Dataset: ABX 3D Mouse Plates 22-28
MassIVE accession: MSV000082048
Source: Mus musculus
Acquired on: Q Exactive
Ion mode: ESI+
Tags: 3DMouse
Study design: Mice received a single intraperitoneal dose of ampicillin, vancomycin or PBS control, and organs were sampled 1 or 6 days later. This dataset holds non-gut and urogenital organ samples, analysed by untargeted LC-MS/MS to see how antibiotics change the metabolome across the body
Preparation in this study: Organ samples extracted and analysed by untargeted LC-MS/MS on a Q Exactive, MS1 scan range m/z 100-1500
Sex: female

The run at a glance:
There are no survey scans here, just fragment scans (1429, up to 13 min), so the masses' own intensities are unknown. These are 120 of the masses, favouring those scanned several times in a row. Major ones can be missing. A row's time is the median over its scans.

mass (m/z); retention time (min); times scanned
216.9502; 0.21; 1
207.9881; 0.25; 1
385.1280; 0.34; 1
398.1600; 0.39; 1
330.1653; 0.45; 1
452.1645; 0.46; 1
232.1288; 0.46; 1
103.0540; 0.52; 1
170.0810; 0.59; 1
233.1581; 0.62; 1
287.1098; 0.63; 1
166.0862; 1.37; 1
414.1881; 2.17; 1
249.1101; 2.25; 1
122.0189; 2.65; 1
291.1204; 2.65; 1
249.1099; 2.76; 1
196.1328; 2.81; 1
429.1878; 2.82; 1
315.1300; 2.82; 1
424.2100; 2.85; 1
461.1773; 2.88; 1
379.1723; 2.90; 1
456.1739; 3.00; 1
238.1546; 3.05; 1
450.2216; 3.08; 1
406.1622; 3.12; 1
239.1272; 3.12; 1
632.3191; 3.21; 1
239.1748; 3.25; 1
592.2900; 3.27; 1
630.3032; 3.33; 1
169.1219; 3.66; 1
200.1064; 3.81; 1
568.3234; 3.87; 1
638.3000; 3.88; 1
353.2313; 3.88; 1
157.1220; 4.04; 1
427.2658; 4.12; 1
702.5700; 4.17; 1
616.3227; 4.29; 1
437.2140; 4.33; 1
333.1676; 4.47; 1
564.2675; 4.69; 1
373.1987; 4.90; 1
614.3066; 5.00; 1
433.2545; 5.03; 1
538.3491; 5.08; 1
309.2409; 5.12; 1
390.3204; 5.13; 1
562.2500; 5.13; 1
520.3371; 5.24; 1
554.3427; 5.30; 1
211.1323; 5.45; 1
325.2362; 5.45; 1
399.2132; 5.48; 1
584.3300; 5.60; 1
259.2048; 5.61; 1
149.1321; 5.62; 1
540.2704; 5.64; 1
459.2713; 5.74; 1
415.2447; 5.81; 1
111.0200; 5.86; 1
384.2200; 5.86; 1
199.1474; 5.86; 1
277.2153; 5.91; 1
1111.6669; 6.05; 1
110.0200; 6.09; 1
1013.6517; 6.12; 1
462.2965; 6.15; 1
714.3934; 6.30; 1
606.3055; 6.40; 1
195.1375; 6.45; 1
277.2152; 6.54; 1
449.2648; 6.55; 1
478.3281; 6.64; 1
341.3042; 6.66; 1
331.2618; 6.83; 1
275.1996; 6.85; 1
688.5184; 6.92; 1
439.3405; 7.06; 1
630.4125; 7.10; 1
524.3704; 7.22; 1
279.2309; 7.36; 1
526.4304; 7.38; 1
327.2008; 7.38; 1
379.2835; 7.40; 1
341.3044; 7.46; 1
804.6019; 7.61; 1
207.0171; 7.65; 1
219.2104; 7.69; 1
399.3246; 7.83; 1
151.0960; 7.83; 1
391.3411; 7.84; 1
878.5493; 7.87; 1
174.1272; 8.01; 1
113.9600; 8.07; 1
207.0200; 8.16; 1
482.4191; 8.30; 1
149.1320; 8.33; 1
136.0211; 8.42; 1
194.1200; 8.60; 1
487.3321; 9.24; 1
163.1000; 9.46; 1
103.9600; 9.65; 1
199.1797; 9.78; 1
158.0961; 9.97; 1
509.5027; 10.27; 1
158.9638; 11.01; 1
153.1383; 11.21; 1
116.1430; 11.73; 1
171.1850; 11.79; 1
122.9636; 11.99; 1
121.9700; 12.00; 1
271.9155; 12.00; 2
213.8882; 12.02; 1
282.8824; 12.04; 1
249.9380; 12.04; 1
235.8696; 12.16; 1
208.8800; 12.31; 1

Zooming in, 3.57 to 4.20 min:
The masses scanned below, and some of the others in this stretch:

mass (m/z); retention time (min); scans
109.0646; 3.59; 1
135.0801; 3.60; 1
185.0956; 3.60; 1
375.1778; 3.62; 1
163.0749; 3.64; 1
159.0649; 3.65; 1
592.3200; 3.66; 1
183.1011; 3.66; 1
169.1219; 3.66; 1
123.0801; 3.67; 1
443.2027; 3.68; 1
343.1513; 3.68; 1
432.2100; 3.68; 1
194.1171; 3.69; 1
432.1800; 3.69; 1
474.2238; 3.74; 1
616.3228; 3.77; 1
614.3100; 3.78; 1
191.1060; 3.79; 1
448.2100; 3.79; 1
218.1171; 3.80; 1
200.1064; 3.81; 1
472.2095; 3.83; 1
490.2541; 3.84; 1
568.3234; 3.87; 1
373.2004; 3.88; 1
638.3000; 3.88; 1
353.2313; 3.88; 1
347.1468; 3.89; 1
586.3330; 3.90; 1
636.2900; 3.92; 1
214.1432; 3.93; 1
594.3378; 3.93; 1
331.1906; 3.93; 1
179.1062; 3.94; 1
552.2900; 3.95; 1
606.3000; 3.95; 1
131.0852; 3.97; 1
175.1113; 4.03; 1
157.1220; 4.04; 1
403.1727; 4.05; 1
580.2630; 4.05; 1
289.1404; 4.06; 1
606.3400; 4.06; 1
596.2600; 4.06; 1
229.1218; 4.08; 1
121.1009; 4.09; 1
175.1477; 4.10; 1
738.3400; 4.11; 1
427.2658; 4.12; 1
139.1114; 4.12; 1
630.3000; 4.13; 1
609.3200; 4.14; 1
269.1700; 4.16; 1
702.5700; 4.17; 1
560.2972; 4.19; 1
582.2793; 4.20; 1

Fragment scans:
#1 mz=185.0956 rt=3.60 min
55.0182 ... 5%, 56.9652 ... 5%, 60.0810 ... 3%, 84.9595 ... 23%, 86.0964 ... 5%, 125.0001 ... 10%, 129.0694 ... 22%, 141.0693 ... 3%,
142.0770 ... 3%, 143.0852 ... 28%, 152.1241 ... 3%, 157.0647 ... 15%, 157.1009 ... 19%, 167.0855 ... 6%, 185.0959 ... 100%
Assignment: Neutral losses: H2O to 167.0855, CO to 157.1009, C2H4 to 157.0647, C2H2O to 143.0852. By mass alone: 157.1009 C12H13+, 143.0852 C11H11+, 141.0693 C11H9+, 129.0694 C10H9+, 60.0810 C3H10N+, 55.0182 C3H3O+.

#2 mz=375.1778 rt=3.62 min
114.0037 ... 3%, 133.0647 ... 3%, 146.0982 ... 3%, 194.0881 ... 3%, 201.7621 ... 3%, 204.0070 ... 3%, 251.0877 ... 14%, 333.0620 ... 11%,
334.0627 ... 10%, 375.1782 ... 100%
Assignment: Best ion formula, uncertain: C19H28NaO6+. This scan alone may not settle the call.

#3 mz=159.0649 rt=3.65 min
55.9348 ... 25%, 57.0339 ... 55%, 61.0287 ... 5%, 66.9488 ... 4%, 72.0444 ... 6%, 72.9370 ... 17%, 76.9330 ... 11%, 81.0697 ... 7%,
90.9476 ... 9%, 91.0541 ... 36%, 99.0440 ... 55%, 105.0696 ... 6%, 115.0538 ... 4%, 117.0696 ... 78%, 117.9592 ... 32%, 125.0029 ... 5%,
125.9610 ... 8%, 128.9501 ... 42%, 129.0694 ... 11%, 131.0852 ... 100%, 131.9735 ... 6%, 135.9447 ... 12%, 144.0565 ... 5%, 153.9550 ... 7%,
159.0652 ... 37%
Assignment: Ion formula C7H11O4+; adduct and structure open. This scan alone may not settle the call.

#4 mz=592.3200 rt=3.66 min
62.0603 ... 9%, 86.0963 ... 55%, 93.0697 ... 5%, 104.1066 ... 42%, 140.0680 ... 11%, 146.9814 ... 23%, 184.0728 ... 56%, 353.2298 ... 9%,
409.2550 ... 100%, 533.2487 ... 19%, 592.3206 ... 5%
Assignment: Tentatively the lipid LPC 18:1;O3 (C26H52NO10P, [M+Na]+). (p = 0.53).
Fragment ions: 62.0603 C2H8NO+; 86.0963 C5H12N+; 93.0697 C7H9+; 104.1066 C5H14NO+; 140.0680 C5H11NNaO2+; 146.9814 C2H5NaO4P+; 353.2298 C18H34NaO5+; 409.2550 C21H38NaO6+; 533.2487 C23H43NaO10P+ loss of C3H9N; 592.3206 C26H52NNaO10P+ (precursor)

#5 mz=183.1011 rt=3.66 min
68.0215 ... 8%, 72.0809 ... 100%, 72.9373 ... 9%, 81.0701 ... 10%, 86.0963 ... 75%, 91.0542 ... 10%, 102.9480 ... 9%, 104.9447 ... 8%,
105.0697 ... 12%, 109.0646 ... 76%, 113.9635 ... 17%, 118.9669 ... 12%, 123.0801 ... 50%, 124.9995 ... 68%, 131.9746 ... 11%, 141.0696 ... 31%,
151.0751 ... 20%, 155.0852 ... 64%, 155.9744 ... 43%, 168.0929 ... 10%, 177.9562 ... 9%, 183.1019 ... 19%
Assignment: Neutral losses: CH4O to 151.0751, C2H4O2 to 123.0801. By mass alone: 123.0801 C8H11O+, 109.0646 C7H9O+, 105.0697 C8H9+, 91.0542 C7H7+, 81.0701 C6H9+, 72.0809 C4H10N+.

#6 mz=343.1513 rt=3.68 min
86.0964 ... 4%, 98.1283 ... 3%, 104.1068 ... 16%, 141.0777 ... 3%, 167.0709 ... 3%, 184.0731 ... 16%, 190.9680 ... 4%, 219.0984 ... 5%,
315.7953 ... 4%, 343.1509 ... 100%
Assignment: By mass alone: 104.1068 C5H14NO+, 86.0964 C5H12N+.

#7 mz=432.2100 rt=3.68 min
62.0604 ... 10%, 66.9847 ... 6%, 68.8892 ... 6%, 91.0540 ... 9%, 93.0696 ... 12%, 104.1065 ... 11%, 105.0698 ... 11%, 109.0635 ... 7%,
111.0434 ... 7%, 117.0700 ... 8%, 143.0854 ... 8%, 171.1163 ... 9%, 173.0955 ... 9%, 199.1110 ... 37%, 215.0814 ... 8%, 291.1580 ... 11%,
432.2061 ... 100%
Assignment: By mass alone: 171.1163 C13H15+, 143.0854 C11H11+, 117.0700 C9H9+, 105.0698 C8H9+, 104.1065 C5H14NO+, 93.0696 C7H9+, 91.0540 C7H7+, 62.0604 C2H8NO+.

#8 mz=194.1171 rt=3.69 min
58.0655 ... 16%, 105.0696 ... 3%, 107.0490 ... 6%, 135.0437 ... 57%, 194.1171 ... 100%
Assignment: Tentatively (4-carboxyphenyl)methyl-trimethylazanium, C[N+](C)(C)Cc1ccc(C(=O)O)cc1 (C11H16NO2, [M]+). (p = 0.56).
Possible structures for C11H16NO2 [M]+ (probability): (4-carboxyphenyl)methyl-trimethylazanium, C[N+](C)(C)Cc1ccc(C(=O)O)cc1: 0.56; (3-carboxyphenyl)methyl-trimethylazanium, C[N+](C)(C)Cc1cccc(C(=O)O)c1: 0.06; something else: 0.38
Fragment ions: 58.0655 C3H8N+; 105.0696 C8H9+ loss of C3H7NO2; 107.0490 C7H7O+ loss of C4H9NO; 135.0437 C8H7O2+ loss of C3H9N; 194.1171 C11H16NO2+ (precursor)

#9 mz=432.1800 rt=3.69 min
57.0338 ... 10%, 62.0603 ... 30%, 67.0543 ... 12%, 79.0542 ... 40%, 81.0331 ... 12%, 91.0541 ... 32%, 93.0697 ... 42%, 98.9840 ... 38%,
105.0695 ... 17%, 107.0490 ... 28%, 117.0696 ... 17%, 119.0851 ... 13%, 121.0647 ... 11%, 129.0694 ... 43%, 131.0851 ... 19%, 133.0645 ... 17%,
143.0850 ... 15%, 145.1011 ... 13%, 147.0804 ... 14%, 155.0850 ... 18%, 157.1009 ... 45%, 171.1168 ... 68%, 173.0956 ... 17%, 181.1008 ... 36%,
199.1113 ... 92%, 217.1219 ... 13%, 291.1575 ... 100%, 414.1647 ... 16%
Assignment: Candidate ion formulas, none certain: C26H26NO5+, score 0.73; C23H27FNO6+, score 0.09. Under C26H26NO5+: assigned product ions: 217.1219 C14H17O2+, 199.1113 C14H15O+, 181.1008 C14H13+, 173.0956 C12H13O+, 171.1168 C13H15+, 157.1009 C12H13+, 155.0850 C12H11+, 147.0804 C10H11O+, 145.1011 C11H13+, 143.0850 C11H11+, 133.0645 C9H9O+, 131.0851 C10H11+, 129.0694 C10H9+, 121.0647 C8H9O+, 119.0851 C9H11+, 117.0696 C9H9+, 107.0490 C7H7O+, 105.0695 C8H9+, 93.0697 C7H9+, 91.0541 C7H7+, 81.0331 C5H5O+, 79.0542 C6H7+, 67.0543 C5H7+, 62.0603 C2H8NO+, 57.0338 C3H5O+.

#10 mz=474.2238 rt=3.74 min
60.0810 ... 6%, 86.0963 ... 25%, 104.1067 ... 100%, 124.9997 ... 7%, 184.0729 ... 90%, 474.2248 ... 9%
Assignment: Best ion formula, uncertain: C22H37NO8P+. (p = 0.73).
Possible structures for C22H37NO8P [M+H]+ (probability): CCC=CC=CC(=O)OCC(COP(=O)(O)OCC[N+](C)(C)C)OC(=O)C=CC=CCC: 0.36; something else: 0.64
Fragment ions: 60.0810 C3H10N+; 86.0963 C5H12N+; 104.1067 C5H14NO+; 124.9997 C2H6O4P+; 184.0729 C5H15NO4P+; 474.2248 C22H37NO8P+ (precursor)

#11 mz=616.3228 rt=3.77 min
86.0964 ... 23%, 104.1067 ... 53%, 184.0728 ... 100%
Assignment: Tentatively the lipid LPC 22:6;O3 (C30H50NO10P, [M+H]+). (p = 0.66).
Fragment ions: 86.0964 C5H12N+; 104.1067 C5H14NO+; 184.0728 C5H15NO4P+

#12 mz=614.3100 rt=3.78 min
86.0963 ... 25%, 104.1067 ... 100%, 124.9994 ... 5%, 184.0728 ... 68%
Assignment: Best ion formula, uncertain: C30H49NO10P+. (p = 0.90).
Fragment ions: 86.0963 C5H12N+; 104.1067 C5H14NO+; 124.9994 C2H6O4P+; 184.0728 C5H15NO4P+

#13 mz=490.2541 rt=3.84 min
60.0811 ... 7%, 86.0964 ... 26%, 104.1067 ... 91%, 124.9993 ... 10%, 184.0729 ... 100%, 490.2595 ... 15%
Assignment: By mass alone: 104.1067 C5H14NO+, 86.0964 C5H12N+, 60.0811 C3H10N+.

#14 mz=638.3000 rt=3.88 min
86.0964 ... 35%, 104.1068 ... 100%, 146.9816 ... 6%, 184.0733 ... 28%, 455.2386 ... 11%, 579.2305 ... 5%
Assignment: By mass alone: 104.1068 C5H14NO+, 86.0964 C5H12N+.

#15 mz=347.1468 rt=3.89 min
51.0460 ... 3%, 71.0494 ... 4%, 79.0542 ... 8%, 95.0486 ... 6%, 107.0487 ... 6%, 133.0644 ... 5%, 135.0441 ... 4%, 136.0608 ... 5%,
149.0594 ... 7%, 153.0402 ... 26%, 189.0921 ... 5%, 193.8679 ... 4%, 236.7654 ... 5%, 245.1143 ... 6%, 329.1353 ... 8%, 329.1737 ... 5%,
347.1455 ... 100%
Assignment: Best ion formula, uncertain: C17H24NaO6+. This scan alone may not settle the call. (p = 0.55).
Fragment ions: 71.0494 C4H7O+; 79.0542 C6H7+; 95.0486 C6H7O+; 107.0487 C7H7O+; 133.0644 C9H9O+; 135.0441 C8H7O2+; 149.0594 C9H9O2+; 245.1143 C13H18NaO3+; 329.1353 C17H22NaO5+ loss of H2O; 347.1455 C17H24NaO6+ (precursor)

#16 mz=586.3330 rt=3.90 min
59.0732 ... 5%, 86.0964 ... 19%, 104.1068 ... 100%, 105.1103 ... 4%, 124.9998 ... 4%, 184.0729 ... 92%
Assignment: Best ion formula, uncertain: C26H53NO11P+. This ion alone may not settle the call. (p = 0.72).
Fragment ions: 86.0964 C5H12N+; 104.1068 C5H14NO+; 124.9998 C2H6O4P+; 184.0729 C5H15NO4P+

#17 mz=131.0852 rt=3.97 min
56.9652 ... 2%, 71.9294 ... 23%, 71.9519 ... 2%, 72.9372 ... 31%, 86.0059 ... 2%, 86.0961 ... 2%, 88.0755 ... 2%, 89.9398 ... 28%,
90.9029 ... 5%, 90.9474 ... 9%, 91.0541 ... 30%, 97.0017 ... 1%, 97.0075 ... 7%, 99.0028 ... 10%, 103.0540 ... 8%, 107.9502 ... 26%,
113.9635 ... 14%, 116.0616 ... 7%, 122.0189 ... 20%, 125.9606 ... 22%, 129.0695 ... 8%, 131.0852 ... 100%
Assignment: Best ion formula, uncertain: C10H11+. Much of the strong signal is not assigned to this ion.

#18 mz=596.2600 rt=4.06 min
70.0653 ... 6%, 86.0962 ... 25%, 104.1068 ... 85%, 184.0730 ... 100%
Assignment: By mass alone: 104.1068 C5H14NO+, 86.0962 C5H12N+, 70.0653 C4H8N+. Candidate ion formulas, none certain: C34H39NNaO7+, score 0.20.

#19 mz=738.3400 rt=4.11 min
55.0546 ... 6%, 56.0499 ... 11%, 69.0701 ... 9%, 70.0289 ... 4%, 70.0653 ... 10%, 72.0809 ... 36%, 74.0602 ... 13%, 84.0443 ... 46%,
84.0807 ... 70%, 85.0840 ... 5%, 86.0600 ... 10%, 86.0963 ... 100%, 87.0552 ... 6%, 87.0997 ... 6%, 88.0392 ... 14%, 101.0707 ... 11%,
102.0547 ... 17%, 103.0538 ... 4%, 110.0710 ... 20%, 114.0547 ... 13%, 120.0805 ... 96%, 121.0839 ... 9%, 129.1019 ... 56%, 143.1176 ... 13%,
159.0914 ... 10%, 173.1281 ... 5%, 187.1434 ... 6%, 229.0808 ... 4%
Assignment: By mass alone: 159.0914 C10H11N2+, 143.1176 C7H15N2O+, 129.1019 C6H13N2O+, 120.0805 C8H10N+, 114.0547 C5H8NO2+, 110.0710 C5H8N3+, 102.0547 C4H8NO2+, 101.0707 C4H9N2O+, 88.0392 C3H6NO2+, 87.0552 C3H7N2O+, 86.0963 C5H12N+, 86.0600 C4H8NO+, 84.0807 C5H10N+, 84.0443 C4H6NO+, 74.0602 C3H8NO+, 72.0809 C4H10N+, 70.0653 C4H8N+, 69.0701 C5H9+, 56.0499 C3H6N+, 55.0546 C4H7+. Candidate ion formulas, none certain: C30H52N5O16+, score 0.09.

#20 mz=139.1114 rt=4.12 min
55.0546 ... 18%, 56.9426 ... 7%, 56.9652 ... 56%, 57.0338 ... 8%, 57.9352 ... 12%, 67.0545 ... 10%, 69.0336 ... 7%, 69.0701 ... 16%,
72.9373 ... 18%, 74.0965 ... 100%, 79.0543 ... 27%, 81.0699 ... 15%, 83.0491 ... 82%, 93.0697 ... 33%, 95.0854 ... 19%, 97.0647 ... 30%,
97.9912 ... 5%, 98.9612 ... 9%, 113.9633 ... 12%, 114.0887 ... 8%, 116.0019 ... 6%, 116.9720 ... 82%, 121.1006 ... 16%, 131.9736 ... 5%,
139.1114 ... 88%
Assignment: Ion C9H15O+, likely [M+H]+ of C9H14O; structure open.

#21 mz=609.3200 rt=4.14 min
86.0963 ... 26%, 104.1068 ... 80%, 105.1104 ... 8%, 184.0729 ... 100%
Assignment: By mass alone: 104.1068 C5H14NO+, 86.0963 C5H12N+.

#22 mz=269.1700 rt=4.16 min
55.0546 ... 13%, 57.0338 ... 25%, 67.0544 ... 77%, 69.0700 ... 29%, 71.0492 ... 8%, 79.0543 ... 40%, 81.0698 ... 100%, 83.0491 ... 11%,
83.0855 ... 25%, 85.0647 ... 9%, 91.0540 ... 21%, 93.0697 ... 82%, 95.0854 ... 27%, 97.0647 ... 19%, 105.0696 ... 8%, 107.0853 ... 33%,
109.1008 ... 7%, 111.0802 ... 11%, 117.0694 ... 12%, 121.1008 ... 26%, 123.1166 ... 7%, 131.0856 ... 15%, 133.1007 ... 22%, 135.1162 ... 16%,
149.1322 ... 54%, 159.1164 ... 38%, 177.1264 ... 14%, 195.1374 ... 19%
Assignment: By mass alone: 107.0853 C8H11+, 97.0647 C6H9O+, 95.0854 C7H11+, 93.0697 C7H9+, 85.0647 C5H9O+, 83.0855 C6H11+, 83.0491 C5H7O+, 81.0698 C6H9+, 79.0543 C6H7+, 71.0492 C4H7O+, 69.0700 C5H9+, 67.0544 C5H7+, 57.0338 C3H5O+, 55.0546 C4H7+.

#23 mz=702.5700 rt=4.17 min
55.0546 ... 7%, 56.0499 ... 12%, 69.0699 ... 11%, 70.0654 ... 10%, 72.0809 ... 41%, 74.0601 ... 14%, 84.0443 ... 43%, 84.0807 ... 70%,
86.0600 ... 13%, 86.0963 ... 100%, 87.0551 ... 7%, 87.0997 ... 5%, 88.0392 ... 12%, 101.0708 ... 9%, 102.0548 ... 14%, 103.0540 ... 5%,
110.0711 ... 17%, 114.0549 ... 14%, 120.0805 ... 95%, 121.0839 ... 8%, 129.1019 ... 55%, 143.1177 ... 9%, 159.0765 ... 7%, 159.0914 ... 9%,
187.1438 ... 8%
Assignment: By mass alone: 159.0914 C10H11N2+, 159.0765 C6H11N2O3+, 143.1177 C7H15N2O+, 129.1019 C6H13N2O+, 120.0805 C8H10N+, 114.0549 C5H8NO2+, 110.0711 C5H8N3+, 102.0548 C4H8NO2+, 101.0708 C4H9N2O+, 88.0392 C3H6NO2+, 87.0551 C3H7N2O+, 86.0963 C5H12N+, 86.0600 C4H8NO+, 84.0807 C5H10N+, 84.0443 C4H6NO+, 74.0601 C3H8NO+, 72.0809 C4H10N+, 70.0654 C4H8N+, 69.0699 C5H9+, 56.0499 C3H6N+, 55.0546 C4H7+.

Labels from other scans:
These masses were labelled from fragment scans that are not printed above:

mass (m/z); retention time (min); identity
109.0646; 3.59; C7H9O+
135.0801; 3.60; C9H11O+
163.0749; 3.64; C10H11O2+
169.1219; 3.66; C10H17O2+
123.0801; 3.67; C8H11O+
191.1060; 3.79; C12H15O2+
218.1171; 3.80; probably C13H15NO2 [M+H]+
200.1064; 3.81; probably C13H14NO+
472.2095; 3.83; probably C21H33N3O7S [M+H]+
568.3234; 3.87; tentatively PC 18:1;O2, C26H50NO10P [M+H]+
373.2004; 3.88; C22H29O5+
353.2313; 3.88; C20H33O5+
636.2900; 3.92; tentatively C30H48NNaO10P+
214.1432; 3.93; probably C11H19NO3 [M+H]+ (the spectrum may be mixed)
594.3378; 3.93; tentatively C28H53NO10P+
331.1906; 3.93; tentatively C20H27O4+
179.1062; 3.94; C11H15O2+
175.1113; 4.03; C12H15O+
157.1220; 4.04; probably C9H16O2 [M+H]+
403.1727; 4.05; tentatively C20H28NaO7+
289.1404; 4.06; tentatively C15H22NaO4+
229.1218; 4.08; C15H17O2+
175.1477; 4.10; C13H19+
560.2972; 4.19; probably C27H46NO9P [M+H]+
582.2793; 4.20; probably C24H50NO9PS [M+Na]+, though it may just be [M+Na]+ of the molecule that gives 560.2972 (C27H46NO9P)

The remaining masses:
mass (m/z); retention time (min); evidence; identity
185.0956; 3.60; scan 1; not assigned
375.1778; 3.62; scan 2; tentatively C19H28NaO6+
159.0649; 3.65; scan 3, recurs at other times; probably C7H11O4+ (perhaps background, or a peak's tail)
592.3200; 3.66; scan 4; tentatively LPC 18:1;O3, C26H52NO10P [M+Na]+
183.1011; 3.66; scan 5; not assigned
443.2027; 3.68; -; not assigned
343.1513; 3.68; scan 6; not assigned
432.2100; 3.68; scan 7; not assigned
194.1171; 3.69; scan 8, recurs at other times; tentatively (4-carboxyphenyl)methyl-trimethylazanium, C11H16NO2 [M]+, usually a lab contaminant (perhaps background, or a peak's tail)
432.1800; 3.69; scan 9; not assigned
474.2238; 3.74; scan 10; tentatively C22H37NO8P+
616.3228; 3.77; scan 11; tentatively LPC 22:6;O3, C30H50NO10P [M+H]+
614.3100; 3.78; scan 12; tentatively C30H49NO10P+
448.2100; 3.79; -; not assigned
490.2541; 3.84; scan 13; not assigned
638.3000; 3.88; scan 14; not assigned
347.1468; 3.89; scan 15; tentatively C17H24NaO6+
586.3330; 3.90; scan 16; tentatively C26H53NO11P+
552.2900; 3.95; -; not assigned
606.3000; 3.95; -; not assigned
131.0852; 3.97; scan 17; tentatively C10H11+ (the spectrum may be mixed)
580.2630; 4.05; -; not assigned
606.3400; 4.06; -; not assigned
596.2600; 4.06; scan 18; not assigned
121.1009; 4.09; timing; probably [M+H-2H2O]+ of the molecule that gives 157.1220 (C9H16O2)
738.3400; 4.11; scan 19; not assigned
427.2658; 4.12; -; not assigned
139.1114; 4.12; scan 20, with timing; probably [M+H-H2O]+ of the molecule that gives 157.1220 (C9H16O2)
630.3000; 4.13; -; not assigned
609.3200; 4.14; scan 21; not assigned
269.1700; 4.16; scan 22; not assigned
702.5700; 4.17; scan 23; not assigned

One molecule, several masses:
- At 4.04 min, 3 masses probably come from one molecule, C9H16O2: 157.1220 [M+H]+, 139.1114 [M+H-H2O]+ and 121.1009 [M+H-2H2O]+.